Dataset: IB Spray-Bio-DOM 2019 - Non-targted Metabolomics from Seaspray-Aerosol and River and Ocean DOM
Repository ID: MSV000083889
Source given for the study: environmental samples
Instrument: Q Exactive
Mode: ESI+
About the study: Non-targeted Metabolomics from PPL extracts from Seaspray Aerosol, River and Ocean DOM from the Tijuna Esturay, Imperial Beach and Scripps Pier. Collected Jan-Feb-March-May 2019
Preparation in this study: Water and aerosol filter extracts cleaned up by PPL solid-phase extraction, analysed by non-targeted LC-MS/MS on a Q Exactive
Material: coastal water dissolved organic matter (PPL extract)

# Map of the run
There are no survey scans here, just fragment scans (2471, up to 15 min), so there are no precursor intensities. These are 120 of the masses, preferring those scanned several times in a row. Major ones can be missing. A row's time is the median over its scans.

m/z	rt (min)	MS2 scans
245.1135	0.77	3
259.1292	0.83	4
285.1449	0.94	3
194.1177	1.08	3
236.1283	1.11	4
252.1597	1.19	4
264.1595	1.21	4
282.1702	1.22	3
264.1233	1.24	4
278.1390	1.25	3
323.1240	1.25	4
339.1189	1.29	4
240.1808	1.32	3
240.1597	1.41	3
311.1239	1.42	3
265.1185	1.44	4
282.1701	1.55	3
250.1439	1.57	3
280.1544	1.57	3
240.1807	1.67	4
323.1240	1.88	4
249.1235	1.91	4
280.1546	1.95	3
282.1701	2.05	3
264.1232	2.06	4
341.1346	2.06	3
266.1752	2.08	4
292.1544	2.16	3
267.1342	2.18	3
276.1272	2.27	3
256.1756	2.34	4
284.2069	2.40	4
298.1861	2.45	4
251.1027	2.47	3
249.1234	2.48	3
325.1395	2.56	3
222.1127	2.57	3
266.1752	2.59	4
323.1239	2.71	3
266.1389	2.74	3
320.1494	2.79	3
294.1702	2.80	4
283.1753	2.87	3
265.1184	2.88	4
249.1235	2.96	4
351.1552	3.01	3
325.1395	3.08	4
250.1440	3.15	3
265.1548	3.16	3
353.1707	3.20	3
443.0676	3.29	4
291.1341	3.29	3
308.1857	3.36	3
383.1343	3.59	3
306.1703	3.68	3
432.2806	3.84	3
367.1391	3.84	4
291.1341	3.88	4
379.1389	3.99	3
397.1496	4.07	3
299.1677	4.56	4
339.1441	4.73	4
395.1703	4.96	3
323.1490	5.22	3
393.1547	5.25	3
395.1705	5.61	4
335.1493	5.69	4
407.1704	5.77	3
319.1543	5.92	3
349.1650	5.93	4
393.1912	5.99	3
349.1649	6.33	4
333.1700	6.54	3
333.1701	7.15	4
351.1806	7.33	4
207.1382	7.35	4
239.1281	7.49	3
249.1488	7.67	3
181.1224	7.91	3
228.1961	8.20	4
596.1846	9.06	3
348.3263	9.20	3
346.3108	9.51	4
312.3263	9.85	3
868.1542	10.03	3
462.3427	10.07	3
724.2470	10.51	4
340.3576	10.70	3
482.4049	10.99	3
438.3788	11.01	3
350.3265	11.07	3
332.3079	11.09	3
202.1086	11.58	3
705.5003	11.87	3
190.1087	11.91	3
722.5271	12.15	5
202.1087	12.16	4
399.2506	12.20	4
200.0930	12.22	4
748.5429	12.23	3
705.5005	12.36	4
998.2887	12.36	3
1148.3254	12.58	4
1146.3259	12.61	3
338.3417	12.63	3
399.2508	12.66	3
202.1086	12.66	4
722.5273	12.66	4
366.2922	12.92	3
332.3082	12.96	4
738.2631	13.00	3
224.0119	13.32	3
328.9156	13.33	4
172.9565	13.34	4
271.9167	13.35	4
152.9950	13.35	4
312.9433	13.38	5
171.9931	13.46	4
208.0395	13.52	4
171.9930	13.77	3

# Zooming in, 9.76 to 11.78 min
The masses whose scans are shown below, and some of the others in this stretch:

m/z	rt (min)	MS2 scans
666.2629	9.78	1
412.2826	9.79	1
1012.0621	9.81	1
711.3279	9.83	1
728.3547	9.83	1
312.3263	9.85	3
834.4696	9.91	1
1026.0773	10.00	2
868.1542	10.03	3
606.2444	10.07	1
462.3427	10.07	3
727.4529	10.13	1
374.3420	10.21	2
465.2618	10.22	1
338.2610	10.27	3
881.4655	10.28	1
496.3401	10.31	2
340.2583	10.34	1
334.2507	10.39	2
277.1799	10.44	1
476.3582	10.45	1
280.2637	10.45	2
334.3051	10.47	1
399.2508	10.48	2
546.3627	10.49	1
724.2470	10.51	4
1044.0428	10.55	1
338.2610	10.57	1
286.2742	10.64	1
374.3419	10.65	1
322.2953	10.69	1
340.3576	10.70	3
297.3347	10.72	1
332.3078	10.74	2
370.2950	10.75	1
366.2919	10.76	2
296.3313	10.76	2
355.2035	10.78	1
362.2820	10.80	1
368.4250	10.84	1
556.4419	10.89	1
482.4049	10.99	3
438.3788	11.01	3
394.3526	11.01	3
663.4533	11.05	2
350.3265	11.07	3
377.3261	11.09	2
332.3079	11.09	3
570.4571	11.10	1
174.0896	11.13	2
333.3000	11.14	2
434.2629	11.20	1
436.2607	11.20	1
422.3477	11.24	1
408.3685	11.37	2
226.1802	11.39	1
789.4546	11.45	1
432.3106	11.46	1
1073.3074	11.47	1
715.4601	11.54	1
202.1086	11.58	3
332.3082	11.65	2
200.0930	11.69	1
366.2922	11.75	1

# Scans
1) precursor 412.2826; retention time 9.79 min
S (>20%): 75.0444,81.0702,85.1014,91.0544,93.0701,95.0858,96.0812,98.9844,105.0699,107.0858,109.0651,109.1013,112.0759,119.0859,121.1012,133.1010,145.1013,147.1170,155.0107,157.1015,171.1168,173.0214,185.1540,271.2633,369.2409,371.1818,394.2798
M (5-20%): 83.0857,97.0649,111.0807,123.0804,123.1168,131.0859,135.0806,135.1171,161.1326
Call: Neutral losses: C2H8NO4P to 271.2633. Tentatively the lipid LPE O-14:0 (C19H42NO6P, [M+H]+).

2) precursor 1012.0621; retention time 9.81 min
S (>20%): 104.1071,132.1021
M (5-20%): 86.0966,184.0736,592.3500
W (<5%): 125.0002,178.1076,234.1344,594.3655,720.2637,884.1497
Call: Small ions: 132.1021 C6H14NO2+, 104.1071 C5H14NO+, 86.0966 C5H12N+. Commonly read as 104.1071 (choline), though other structures fit. No formula scored well. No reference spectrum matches.

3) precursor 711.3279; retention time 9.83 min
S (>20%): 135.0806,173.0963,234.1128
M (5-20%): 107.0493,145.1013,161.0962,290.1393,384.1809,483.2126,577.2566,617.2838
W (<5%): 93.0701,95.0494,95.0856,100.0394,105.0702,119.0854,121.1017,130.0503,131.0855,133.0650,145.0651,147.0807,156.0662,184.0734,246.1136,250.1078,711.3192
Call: Best ion formula, uncertain: C41H47N2O9+.

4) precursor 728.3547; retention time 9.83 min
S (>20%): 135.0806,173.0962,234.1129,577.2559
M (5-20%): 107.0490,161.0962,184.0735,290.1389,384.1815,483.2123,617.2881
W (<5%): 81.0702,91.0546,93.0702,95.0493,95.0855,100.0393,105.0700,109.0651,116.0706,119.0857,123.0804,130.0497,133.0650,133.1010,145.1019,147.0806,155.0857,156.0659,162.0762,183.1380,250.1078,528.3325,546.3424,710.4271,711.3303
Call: Peaks explained: 577.2559 C32H37N2O8+, 483.2123 C26H31N2O7+, 384.1815 C22H26NO5+, 234.1129 C13H16NO3+, 173.0962 C12H13O+, 135.0806 C9H11O+. C41H50N3O9+; most likely C41H46N2O9 as [M+NH4]+. No structure assigned.

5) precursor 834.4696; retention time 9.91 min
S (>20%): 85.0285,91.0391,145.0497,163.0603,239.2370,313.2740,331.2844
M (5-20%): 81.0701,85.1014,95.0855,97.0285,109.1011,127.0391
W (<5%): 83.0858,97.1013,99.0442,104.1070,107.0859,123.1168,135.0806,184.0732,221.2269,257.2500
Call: C37H72NO19+; most likely C37H68O19 as [M+NH4]+. No structure assigned.

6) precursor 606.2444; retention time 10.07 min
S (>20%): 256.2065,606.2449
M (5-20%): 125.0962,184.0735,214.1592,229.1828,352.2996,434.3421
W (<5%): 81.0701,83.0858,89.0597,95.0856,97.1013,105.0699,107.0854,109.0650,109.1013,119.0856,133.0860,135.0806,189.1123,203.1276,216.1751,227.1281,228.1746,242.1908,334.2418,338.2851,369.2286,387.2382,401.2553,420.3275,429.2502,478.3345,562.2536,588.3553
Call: Neutral losses: CO2 to 562.2536. Small ions: 135.0806 C9H11O+, 125.0962 C8H13O+, 107.0854 C8H11+, 97.1013 C7H13+, 81.0701 C6H9+. No formula scored well. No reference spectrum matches.

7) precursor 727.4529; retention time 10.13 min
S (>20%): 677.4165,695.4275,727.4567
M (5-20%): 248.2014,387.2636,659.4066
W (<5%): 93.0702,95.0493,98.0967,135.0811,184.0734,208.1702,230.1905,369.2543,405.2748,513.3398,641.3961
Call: Neutral losses: CH4O to 695.4275. Tentative formulas, best first: C41H63N2O9+, score 0.18. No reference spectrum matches.

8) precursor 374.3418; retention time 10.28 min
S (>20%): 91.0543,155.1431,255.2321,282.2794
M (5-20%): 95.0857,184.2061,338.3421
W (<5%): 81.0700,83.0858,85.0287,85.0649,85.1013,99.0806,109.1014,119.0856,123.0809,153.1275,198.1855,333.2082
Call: Small ions: 155.1431 C10H19O+, 95.0857 C7H11+, 91.0543 C7H7+. Commonly read as 91.0543 (benzyl or tropylium), though other structures fit. No formula scored well. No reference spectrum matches.

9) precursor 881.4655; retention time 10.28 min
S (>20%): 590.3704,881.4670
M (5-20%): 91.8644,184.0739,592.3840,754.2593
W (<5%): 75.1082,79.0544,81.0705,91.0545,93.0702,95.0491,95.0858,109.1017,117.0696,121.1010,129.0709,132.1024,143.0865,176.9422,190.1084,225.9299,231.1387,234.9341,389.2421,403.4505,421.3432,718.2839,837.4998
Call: Small ions: 132.1024 C6H14NO2+, 121.1010 C9H13+, 117.0696 C9H9+, 109.1017 C8H13+, 79.0544 C6H7+. No formula scored well. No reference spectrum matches.

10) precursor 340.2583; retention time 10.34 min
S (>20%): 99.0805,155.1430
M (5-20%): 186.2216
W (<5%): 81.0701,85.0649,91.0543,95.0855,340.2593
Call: Best ion formula, uncertain: C21H37ClN+. What was isolated is the M+2 isotope of that ion.

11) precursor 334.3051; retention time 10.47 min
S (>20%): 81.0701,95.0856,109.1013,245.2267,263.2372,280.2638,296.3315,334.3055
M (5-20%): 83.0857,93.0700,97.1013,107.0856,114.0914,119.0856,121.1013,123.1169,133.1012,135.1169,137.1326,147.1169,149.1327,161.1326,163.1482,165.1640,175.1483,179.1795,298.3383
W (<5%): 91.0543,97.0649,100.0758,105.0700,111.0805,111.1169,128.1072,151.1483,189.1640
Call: Small ions: 133.1012 C10H13+, 109.1013 C8H13+, 95.0856 C7H11+, 83.0857 C6H11+, 81.0701 C6H9+. No formula scored well. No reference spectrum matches.

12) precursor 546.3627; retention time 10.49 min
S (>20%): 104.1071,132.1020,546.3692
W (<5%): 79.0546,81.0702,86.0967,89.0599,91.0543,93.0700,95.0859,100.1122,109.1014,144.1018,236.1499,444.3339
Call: Small ions: 132.1020 C6H14NO2+, 104.1071 C5H14NO+, 86.0967 C5H12N+. Commonly read as 104.1071 (choline), though other structures fit. Tentative formulas, best first: C28H52NO9+, score 0.40. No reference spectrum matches.

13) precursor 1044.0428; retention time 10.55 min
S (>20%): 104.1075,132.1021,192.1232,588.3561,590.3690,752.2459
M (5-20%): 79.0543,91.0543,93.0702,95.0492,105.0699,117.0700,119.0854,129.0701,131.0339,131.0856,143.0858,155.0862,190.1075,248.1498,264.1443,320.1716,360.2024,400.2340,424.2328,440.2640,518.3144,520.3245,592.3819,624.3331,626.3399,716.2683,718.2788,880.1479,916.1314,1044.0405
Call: Small ions: 132.1021 C6H14NO2+, 131.0856 C10H11+, 105.0699 C8H9+, 104.1075 C5H14NO+, 91.0543 C7H7+. Commonly read as 104.1075 (choline), 91.0543 (benzyl or tropylium), though other structures fit. No formula scored well. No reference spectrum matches.

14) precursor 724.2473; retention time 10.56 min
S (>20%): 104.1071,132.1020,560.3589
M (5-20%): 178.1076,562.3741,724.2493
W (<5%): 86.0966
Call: Small ions: 132.1020 C6H14NO2+, 104.1071 C5H14NO+. Commonly read as 104.1071 (choline), though other structures fit. No formula scored well. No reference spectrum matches.

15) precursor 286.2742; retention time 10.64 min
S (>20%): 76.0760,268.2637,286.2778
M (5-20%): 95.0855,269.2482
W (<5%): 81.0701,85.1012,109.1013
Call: Neutral losses: H2O to 268.2637. [M+H]+ of C17H35NO2; a weak lead is N-(2-hydroxypropyl)tetradecanamide, CCCCCCCCCCCCCC(=O)NCC(C)O or something close to it. Class: Fatty Acyls.

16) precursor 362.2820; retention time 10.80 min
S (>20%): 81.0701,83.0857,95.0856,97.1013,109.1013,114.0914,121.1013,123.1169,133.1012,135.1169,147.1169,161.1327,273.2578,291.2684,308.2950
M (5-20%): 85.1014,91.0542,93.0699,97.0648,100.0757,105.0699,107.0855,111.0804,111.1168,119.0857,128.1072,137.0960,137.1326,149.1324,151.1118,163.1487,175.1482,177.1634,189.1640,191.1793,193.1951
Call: Small ions: 109.1013 C8H13+, 97.1013 C7H13+, 95.0856 C7H11+, 83.0857 C6H11+, 81.0701 C6H9+. No formula scored well. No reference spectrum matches.

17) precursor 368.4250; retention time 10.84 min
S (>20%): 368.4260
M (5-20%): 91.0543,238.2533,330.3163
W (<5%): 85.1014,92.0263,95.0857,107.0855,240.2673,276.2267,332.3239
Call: Small ions: 95.0857 C7H11+, 91.0543 C7H7+. Commonly read as 91.0543 (benzyl or tropylium), though other structures fit. No formula scored well. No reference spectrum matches.

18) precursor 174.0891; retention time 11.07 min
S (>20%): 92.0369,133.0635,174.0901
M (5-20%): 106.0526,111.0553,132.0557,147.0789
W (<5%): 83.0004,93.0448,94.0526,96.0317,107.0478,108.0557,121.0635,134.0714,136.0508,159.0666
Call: Small ions: 134.0714 C7H8N3+, 132.0557 C7H6N3+, 111.0553 C5H7N2O+. No formula scored well. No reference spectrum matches.

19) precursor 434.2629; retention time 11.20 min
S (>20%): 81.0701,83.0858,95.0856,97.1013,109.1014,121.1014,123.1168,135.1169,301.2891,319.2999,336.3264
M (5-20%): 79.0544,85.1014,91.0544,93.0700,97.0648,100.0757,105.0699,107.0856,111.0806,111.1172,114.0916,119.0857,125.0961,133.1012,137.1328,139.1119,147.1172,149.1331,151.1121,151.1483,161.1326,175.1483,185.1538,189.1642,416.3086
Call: Small ions: 109.1014 C8H13+, 97.1013 C7H13+, 95.0856 C7H11+, 83.0858 C6H11+, 81.0701 C6H9+. No formula scored well. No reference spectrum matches.

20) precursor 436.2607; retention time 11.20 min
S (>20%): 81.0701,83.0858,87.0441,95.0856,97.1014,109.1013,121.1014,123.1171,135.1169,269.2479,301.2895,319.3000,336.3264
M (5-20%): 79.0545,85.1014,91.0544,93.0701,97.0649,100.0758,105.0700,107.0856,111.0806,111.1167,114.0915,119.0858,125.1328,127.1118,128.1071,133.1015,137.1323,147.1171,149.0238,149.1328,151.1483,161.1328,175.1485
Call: Small ions: 109.1013 C8H13+, 97.1014 C7H13+, 95.0856 C7H11+, 83.0858 C6H11+, 81.0701 C6H9+. No formula scored well. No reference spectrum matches.

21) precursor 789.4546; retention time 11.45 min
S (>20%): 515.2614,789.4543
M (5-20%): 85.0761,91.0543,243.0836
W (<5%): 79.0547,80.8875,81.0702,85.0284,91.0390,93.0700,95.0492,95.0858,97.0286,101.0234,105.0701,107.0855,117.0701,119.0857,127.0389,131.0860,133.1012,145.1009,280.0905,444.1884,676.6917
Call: Small ions: 97.0286 C5H5O2+, 93.0700 C7H9+, 91.0543 C7H7+, 85.0761 C4H9N2+, 85.0284 C4H5O2+. Commonly read as 91.0543 (benzyl or tropylium), though other structures fit. No formula scored well. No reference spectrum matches.

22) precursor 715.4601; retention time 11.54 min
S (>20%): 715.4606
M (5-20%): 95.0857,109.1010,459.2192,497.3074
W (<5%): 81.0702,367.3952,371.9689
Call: Small ions: 109.1010 C8H13+, 95.0857 C7H11+, 81.0702 C6H9+. No formula scored well. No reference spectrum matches.

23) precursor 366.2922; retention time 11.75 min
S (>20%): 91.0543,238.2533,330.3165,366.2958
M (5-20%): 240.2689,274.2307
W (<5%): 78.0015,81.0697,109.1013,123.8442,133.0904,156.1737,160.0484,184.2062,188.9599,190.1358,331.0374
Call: Neutral losses: HCl to 330.3165. Small ions: 91.0543 C7H7+, 81.0697 C6H9+. Commonly read as 91.0543 (benzyl or tropylium), though other structures fit. Tentative formulas, best first: C23H41ClN+, score 0.08. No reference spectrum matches.

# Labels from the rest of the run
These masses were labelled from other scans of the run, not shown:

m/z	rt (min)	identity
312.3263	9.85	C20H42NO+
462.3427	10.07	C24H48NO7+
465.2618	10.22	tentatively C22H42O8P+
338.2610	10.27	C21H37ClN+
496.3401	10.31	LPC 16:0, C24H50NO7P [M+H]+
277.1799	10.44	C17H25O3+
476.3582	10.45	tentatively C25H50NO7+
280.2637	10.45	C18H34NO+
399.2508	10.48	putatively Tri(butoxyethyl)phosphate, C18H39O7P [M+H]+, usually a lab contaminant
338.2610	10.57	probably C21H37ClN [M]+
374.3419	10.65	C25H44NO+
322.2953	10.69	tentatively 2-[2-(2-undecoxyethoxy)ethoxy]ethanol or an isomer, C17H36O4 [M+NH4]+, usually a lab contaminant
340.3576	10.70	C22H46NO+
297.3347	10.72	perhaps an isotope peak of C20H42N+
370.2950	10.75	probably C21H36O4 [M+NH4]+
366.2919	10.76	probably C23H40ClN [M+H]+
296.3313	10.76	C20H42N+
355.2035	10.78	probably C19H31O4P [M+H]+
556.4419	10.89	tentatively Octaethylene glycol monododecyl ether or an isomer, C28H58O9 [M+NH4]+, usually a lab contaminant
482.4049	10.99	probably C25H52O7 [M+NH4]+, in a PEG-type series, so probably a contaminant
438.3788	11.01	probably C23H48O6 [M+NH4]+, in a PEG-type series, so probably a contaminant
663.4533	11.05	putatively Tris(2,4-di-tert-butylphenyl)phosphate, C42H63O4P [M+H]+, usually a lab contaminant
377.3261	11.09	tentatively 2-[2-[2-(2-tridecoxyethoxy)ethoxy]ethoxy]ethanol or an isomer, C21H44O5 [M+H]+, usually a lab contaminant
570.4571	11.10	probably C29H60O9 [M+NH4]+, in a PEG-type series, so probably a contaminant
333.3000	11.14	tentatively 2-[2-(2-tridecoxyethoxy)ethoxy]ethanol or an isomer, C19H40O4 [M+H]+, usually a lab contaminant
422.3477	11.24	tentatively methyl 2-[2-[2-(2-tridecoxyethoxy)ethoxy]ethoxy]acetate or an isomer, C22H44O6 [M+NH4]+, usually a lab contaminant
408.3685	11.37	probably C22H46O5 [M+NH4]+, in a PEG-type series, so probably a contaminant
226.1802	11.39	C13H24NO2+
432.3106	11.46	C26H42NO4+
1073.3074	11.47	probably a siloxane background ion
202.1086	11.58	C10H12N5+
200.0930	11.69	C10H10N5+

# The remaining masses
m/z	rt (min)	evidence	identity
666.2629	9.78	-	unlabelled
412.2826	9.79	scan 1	tentatively LPE O-14:0, C19H42NO6P [M+H]+
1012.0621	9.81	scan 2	unlabelled
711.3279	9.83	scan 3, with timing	probably [M+H]+ of the molecule that gives 728.3547 (C41H46N2O9)
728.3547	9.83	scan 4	probably C41H46N2O9 [M+NH4]+
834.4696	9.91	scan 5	probably C37H68O19 [M+NH4]+
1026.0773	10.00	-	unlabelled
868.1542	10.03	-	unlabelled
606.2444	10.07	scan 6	unlabelled
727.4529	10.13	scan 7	unlabelled
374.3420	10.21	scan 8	unlabelled
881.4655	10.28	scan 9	unlabelled
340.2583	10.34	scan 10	perhaps an isotope peak of C21H37ClN+
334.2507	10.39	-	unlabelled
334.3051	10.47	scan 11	unlabelled
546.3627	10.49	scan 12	unlabelled
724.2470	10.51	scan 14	unlabelled
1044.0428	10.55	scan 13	unlabelled
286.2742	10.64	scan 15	tentatively N-(2-hydroxypropyl)tetradecanamide or an isomer, C17H35NO2 [M+H]+, usually a lab contaminant
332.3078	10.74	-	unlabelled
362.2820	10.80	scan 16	unlabelled
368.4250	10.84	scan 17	unlabelled
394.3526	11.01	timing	probably [M+NH4]+ of the molecule that gives 377.3261 (C21H44O5), usually a lab contaminant
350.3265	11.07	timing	probably [M+NH4]+ of the molecule that gives 333.3000 (tentatively 2-[2-(2-tridecoxyethoxy)ethoxy]ethanol or an isomer), usually a lab contaminant
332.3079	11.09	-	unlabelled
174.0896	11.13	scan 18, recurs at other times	unlabelled (perhaps background, or a peak's tail)
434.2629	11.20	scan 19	unlabelled
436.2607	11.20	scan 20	unlabelled
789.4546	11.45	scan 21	unlabelled
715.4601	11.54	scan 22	unlabelled
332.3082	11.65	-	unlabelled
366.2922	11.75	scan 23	unlabelled

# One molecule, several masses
- At 9.83 min, 2 masses probably come from one molecule, C41H46N2O9: 728.3547 [M+NH4]+ and 711.3279 [M+H]+.
- At 11.09 min, 2 masses probably come from one molecule, tentatively 2-[2-[2-(2-tridecoxyethoxy)ethoxy]ethoxy]ethanol or an isomer (C21H44O5), usually a lab contaminant: 377.3261 [M+H]+ and 394.3526 [M+NH4]+.
- At 11.14 min, 2 masses probably come from one molecule, tentatively 2-[2-(2-tridecoxyethoxy)ethoxy]ethanol or an isomer (C19H40O4), usually a lab contaminant: 333.3000 [M+H]+ and 350.3265 [M+NH4]+.